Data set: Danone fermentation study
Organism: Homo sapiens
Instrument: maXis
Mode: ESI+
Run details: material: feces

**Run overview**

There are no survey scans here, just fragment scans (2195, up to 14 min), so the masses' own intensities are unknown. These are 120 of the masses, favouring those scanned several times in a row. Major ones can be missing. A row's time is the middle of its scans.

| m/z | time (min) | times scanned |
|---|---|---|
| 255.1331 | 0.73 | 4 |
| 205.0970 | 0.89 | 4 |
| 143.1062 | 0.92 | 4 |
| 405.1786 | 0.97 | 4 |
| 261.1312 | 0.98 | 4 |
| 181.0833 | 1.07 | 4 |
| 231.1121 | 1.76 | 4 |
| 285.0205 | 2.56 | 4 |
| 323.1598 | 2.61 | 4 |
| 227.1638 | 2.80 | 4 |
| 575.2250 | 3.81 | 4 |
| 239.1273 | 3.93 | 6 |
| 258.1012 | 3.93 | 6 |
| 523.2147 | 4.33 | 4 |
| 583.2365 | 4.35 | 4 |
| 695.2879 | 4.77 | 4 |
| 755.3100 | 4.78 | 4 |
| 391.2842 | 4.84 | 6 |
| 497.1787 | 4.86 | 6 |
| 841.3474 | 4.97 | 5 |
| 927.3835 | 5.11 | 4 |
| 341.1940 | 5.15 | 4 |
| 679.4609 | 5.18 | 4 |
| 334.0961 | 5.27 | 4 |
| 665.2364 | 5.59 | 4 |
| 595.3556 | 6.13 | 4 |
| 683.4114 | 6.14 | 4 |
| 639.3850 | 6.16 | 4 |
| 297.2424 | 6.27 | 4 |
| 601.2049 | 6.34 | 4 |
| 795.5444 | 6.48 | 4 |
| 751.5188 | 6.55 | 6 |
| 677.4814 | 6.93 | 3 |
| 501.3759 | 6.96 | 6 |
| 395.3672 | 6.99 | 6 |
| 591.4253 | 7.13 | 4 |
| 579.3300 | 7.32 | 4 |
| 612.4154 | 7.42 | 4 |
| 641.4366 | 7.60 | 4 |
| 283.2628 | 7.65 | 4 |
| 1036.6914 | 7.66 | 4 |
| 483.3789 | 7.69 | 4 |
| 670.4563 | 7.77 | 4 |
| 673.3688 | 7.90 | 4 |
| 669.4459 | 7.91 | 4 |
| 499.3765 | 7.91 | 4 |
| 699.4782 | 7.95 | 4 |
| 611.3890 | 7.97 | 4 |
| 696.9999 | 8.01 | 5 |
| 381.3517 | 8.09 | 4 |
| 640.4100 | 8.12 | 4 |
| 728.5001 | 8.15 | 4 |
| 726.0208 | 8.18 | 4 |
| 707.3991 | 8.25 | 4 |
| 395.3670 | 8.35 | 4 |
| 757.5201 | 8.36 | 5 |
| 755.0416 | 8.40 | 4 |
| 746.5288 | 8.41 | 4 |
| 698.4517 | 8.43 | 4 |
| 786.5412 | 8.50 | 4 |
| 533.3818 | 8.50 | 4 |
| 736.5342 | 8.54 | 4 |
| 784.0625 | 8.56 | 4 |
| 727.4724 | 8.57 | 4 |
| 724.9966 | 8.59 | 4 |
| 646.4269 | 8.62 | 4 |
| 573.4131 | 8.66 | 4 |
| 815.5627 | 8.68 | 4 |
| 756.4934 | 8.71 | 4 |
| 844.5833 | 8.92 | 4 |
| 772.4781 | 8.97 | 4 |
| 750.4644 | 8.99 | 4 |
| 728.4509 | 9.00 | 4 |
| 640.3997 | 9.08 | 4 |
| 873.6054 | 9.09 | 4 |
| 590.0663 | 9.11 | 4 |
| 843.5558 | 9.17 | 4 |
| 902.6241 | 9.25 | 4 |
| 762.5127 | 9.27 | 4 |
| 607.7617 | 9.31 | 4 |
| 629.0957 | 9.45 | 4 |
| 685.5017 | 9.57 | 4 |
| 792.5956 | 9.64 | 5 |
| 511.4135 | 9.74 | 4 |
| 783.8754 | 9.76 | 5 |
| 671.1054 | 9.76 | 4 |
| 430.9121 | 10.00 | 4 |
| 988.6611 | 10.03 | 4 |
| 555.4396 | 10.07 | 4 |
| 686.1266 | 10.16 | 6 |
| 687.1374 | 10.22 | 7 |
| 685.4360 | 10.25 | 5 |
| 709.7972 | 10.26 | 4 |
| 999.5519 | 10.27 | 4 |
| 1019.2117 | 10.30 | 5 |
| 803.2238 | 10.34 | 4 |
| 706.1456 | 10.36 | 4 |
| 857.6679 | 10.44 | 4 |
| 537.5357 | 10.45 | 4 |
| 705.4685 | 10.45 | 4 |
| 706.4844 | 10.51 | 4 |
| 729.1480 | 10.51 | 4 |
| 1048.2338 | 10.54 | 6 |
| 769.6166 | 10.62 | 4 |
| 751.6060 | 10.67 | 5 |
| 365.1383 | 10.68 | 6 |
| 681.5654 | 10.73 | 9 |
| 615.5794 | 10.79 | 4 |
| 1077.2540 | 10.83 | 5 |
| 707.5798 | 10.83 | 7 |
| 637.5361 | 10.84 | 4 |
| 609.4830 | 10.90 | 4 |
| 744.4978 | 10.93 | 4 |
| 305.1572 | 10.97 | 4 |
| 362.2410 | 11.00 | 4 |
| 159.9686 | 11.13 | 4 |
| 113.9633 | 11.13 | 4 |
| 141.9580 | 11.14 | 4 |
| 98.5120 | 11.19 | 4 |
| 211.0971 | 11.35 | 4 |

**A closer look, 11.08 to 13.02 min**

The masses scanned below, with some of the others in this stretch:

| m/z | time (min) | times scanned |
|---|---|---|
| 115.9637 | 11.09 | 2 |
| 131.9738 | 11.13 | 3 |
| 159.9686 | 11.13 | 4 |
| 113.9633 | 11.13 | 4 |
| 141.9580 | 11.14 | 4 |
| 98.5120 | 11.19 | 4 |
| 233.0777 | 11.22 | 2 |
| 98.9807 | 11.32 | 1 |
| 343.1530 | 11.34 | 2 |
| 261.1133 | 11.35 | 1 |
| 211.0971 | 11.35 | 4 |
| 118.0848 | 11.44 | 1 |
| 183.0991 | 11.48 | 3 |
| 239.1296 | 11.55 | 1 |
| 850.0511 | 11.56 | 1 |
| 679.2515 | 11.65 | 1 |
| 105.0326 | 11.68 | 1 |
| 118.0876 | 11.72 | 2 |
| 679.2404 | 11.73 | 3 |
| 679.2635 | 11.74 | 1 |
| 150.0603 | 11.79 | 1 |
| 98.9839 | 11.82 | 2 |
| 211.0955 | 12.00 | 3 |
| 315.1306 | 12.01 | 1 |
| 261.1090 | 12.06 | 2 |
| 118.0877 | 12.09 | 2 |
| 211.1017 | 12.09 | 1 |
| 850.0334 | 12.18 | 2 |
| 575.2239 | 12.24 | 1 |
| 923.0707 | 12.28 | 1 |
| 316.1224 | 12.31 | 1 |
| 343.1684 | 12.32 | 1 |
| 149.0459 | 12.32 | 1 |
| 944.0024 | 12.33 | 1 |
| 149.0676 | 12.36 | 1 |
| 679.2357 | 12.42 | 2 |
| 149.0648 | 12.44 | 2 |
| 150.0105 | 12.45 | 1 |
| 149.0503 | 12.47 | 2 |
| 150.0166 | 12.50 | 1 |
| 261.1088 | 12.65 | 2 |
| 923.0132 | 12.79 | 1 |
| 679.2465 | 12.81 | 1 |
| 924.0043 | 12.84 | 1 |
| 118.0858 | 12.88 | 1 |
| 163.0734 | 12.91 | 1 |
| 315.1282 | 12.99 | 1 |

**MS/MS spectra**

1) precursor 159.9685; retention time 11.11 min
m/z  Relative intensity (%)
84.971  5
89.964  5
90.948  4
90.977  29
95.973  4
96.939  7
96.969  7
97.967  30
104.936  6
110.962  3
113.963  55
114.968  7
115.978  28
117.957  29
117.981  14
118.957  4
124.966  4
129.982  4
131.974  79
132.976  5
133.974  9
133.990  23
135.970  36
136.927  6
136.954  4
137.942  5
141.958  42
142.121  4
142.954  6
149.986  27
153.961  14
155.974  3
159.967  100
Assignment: Likely inorganic or metal-containing ion. Estimated probability 0.80.

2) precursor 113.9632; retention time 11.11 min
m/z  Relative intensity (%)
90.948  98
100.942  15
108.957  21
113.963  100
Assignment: Likely inorganic or metal-containing ion. Estimated probability 0.80.

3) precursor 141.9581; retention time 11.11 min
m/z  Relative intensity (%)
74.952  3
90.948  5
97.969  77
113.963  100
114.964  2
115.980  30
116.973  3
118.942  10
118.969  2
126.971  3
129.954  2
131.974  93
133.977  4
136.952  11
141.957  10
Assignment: Likely inorganic or metal-containing ion. Estimated probability 0.80.

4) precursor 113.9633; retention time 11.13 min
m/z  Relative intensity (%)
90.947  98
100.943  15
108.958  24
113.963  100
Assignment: Likely iron adduct ion: FeC2H4NO+. A better scan would help confirm this. Estimated probability 0.95.

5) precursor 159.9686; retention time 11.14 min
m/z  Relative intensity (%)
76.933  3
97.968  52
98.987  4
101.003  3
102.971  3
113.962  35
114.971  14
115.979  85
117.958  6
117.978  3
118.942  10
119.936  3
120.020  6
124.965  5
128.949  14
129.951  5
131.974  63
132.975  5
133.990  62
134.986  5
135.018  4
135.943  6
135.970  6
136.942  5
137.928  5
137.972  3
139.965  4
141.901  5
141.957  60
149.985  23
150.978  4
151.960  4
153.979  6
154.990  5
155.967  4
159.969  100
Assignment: Likely inorganic or metal-containing ion. Estimated probability 0.80.

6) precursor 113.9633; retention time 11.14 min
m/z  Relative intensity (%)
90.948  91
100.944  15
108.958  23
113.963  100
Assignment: Likely inorganic or metal-containing ion. Estimated probability 0.80.

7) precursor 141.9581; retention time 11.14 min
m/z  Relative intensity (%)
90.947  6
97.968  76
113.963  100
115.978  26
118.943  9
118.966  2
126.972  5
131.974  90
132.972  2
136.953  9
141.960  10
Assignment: Likely inorganic or metal-containing ion. Estimated probability 0.80.

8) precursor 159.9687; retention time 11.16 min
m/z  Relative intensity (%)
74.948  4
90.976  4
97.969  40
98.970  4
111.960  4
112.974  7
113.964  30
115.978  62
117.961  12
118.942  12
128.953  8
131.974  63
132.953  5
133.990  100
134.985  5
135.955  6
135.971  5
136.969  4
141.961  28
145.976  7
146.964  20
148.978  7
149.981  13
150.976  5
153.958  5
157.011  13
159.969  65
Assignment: Likely inorganic or metal-containing ion. Estimated probability 0.80.

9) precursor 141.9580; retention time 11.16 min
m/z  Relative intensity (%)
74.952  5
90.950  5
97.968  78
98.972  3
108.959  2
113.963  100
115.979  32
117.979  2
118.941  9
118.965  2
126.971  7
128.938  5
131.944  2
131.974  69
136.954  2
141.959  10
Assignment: Likely inorganic or metal-containing ion. Estimated probability 0.80.

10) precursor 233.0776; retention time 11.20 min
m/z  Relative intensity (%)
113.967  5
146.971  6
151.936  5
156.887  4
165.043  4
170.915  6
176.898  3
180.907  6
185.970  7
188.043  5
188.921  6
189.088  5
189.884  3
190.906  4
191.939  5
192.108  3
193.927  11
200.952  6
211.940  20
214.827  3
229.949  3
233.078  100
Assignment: Best ion formula, uncertain: C11H14NaO4+. This ion alone may not settle the call.

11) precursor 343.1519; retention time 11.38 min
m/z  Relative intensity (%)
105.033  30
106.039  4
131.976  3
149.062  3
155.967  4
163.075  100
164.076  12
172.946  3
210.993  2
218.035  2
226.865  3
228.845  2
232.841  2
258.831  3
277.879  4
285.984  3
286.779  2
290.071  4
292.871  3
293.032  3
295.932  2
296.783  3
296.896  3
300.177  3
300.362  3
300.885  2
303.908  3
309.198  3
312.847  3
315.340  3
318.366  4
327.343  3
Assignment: [M+H]+ of C20H22O5; a weak lead is Di(propylene glycol) dibenzoate, CC(COCC(C)OC(=O)c1ccccc1)OC(=O)c1ccccc1 or something close to it. A better scan would help confirm this. Estimated probability 0.68.
Annotated peaks:
163.075 C10H11O2+
105.033 C7H5O+
Candidates for C20H22O5 [M+H]+, with the chance of each:
Di(propylene glycol) dibenzoate, CC(COCC(C)OC(=O)c1ccccc1)OC(=O)c1ccccc1, p=0.46
2-(2-benzoyloxypropoxy)propyl benzoate, CC(COC(=O)c1ccccc1)OCC(C)OC(=O)c1ccccc1, p=0.06
3-(3-benzoyloxypropoxy)propyl benzoate, O=C(OCCCOCCCOC(=O)c1ccccc1)c1ccccc1, p=0.05
something else, p=0.43

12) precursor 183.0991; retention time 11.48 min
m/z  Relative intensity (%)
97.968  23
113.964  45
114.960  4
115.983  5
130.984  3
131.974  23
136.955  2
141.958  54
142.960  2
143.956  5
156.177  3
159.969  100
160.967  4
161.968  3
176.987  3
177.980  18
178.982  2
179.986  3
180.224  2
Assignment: Likely inorganic or metal-containing ion. Estimated probability 0.80.

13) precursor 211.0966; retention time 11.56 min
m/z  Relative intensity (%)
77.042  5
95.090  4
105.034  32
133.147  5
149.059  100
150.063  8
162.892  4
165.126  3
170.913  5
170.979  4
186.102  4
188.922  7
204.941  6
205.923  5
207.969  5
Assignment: Likely 2-(2-Hydroxyethoxy)ethyl benzoate, O=C(OCCOCCO)c1ccccc1 (C11H14O4, [M+H]+). A better scan would help confirm this. Estimated probability 0.73.
Annotated peaks:
149.059 C9H9O2+ (piece *CCOC(=O)c1ccccc1)
105.034 C7H5O+ benzoyl
Candidates for C11H14O4 [M+H]+, with the chance of each:
2-(2-Hydroxyethoxy)ethyl benzoate, O=C(OCCOCCO)c1ccccc1, p=0.73
something else, p=0.27

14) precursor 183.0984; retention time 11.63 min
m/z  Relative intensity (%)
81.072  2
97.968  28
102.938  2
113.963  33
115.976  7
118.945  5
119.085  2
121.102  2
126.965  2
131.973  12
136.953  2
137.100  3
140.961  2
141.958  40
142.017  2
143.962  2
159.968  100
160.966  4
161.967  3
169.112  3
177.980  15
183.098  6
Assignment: Likely inorganic or metal-containing ion. Estimated probability 0.80.

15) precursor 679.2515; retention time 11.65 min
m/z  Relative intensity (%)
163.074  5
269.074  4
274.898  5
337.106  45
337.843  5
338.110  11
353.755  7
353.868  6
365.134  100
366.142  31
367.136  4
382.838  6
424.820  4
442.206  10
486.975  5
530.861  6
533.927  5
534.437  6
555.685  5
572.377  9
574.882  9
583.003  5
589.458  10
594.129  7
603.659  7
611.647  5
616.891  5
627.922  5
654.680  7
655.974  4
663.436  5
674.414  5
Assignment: Formula candidates: C40H39O10+ 0.10.

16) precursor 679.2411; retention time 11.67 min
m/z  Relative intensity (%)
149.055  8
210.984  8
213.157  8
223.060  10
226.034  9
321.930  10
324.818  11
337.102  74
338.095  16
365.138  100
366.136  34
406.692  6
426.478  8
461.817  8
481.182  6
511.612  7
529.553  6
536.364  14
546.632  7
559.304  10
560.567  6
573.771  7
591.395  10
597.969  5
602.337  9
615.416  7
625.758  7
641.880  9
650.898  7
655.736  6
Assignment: Best ion formula, uncertain: C35H35N8O5S+. A better scan would help confirm this. Estimated probability 0.72.
Annotated peaks:
149.055 C4H9N2O4+
Candidates for C35H34N8O5S [M+H]+, with the chance of each:
[C-]#[N+]C(=Cc1cc2c(s1)-c1ccc(N(C)CCOC(=O)NCc3ccc(COc4nc(N)nc5nc[nH]c45)cc3)cc1C2(C)C)C(=O)OC, p=0.15
COC(=O)C(C#N)=Cc1cc2c(s1)-c1ccc(N(C)CCOC(=O)NCc3ccc(COc4nc(N)nc5nc[nH]c45)cc3)cc1C2(C)C, p=0.08
something else, p=0.77

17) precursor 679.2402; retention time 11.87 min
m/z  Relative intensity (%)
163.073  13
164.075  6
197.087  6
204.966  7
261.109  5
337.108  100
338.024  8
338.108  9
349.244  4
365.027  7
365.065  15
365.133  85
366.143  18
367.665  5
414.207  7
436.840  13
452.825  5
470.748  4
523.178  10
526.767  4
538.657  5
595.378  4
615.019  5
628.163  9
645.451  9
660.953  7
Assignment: Best ion formula, uncertain: C35H35N8O5S+. A better scan would help confirm this. Estimated probability 0.72.
Annotated peaks:
197.087 C4H13N4O5+
163.073 C6H7N6+
Candidates for C35H34N8O5S [M+H]+, with the chance of each:
[C-]#[N+]C(=Cc1cc2c(s1)-c1ccc(N(C)CCOC(=O)NCc3ccc(COc4nc(N)nc5nc[nH]c45)cc3)cc1C2(C)C)C(=O)OC, p=0.19
COC(=O)C(C#N)=Cc1cc2c(s1)-c1ccc(N(C)CCOC(=O)NCc3ccc(COc4nc(N)nc5nc[nH]c45)cc3)cc1C2(C)C, p=0.10
something else, p=0.71

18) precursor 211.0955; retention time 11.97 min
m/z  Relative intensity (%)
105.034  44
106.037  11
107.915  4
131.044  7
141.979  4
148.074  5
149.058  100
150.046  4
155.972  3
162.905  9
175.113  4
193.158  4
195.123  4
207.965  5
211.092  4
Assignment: The ion is C11H15O4+. A better scan would help confirm this.

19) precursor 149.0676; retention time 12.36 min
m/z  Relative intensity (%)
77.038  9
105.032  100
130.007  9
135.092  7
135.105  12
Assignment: Unassigned.

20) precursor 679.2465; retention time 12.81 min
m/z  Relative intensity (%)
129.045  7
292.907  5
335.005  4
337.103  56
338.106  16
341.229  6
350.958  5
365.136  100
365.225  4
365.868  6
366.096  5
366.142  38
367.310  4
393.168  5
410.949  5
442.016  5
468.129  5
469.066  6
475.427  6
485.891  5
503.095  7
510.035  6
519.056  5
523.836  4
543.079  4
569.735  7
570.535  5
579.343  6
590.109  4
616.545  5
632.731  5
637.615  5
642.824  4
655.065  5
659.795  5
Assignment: Best ion formula, uncertain: C35H35N8O5S+. A better scan would help confirm this. Estimated probability 0.72.
Annotated peaks:
129.045 C8H5N2+
Candidates for C35H34N8O5S [M+H]+, with the chance of each:
[C-]#[N+]C(=Cc1cc2c(s1)-c1ccc(N(C)CCOC(=O)NCc3ccc(COc4nc(N)nc5nc[nH]c45)cc3)cc1C2(C)C)C(=O)OC, p=0.13
COC(=O)C(C#N)=Cc1cc2c(s1)-c1ccc(N(C)CCOC(=O)NCc3ccc(COc4nc(N)nc5nc[nH]c45)cc3)cc1C2(C)C, p=0.05
something else, p=0.82

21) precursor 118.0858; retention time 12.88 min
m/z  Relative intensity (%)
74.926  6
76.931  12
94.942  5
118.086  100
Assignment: Best ion formula, uncertain: C5H12NO2+.

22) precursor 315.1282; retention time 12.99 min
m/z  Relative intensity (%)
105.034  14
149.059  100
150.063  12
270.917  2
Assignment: Formula candidates: C11H23O10+ 0.48.

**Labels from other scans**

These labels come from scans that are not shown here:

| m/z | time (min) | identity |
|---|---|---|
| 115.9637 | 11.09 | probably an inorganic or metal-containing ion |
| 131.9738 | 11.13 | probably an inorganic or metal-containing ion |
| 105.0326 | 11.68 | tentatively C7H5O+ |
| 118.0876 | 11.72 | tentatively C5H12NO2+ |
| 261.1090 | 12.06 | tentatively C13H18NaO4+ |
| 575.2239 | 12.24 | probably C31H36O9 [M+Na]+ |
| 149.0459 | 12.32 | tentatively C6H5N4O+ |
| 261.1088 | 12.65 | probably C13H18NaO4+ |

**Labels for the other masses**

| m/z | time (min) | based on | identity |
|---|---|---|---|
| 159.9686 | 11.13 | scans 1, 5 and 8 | probably an inorganic or metal-containing ion |
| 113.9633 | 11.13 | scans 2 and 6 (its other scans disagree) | probably an inorganic or metal-containing ion |
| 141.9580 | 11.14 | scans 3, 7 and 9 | probably an inorganic or metal-containing ion |
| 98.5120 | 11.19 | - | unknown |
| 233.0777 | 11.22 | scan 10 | tentatively C11H14NaO4+ |
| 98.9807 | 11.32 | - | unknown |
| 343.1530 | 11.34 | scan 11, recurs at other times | tentatively Di(propylene glycol) dibenzoate or an isomer, C20H22O5 [M+H]+, usually a lab contaminant (perhaps background, or a peak's tail) |
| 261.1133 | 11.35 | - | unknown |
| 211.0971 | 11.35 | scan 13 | likely 2-(2-Hydroxyethoxy)ethyl benzoate, C11H14O4 [M+H]+, usually a lab contaminant |
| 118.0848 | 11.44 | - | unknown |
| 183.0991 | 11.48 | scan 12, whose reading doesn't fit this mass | unknown |
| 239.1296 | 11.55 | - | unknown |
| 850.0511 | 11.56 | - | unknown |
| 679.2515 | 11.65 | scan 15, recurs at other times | unknown (perhaps background, or a peak's tail) |
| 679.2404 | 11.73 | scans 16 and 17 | tentatively C35H35N8O5S+ |
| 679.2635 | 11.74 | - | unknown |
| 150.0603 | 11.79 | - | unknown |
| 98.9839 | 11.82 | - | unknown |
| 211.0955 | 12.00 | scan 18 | probably C11H15O4+ |
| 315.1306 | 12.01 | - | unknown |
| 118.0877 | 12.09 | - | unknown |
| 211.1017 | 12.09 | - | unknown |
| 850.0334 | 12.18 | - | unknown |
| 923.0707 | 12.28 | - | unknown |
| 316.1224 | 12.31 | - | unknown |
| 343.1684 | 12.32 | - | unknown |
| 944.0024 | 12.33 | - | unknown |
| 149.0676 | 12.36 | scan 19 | unknown |
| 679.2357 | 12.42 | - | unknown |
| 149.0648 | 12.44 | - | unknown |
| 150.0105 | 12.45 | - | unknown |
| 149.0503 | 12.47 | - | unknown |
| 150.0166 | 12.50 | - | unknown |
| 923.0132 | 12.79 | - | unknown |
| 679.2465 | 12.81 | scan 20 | tentatively C35H35N8O5S+ |
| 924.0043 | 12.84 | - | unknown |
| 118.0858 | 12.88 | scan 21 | tentatively C5H12NO2+ |
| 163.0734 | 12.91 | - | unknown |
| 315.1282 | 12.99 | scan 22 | unknown |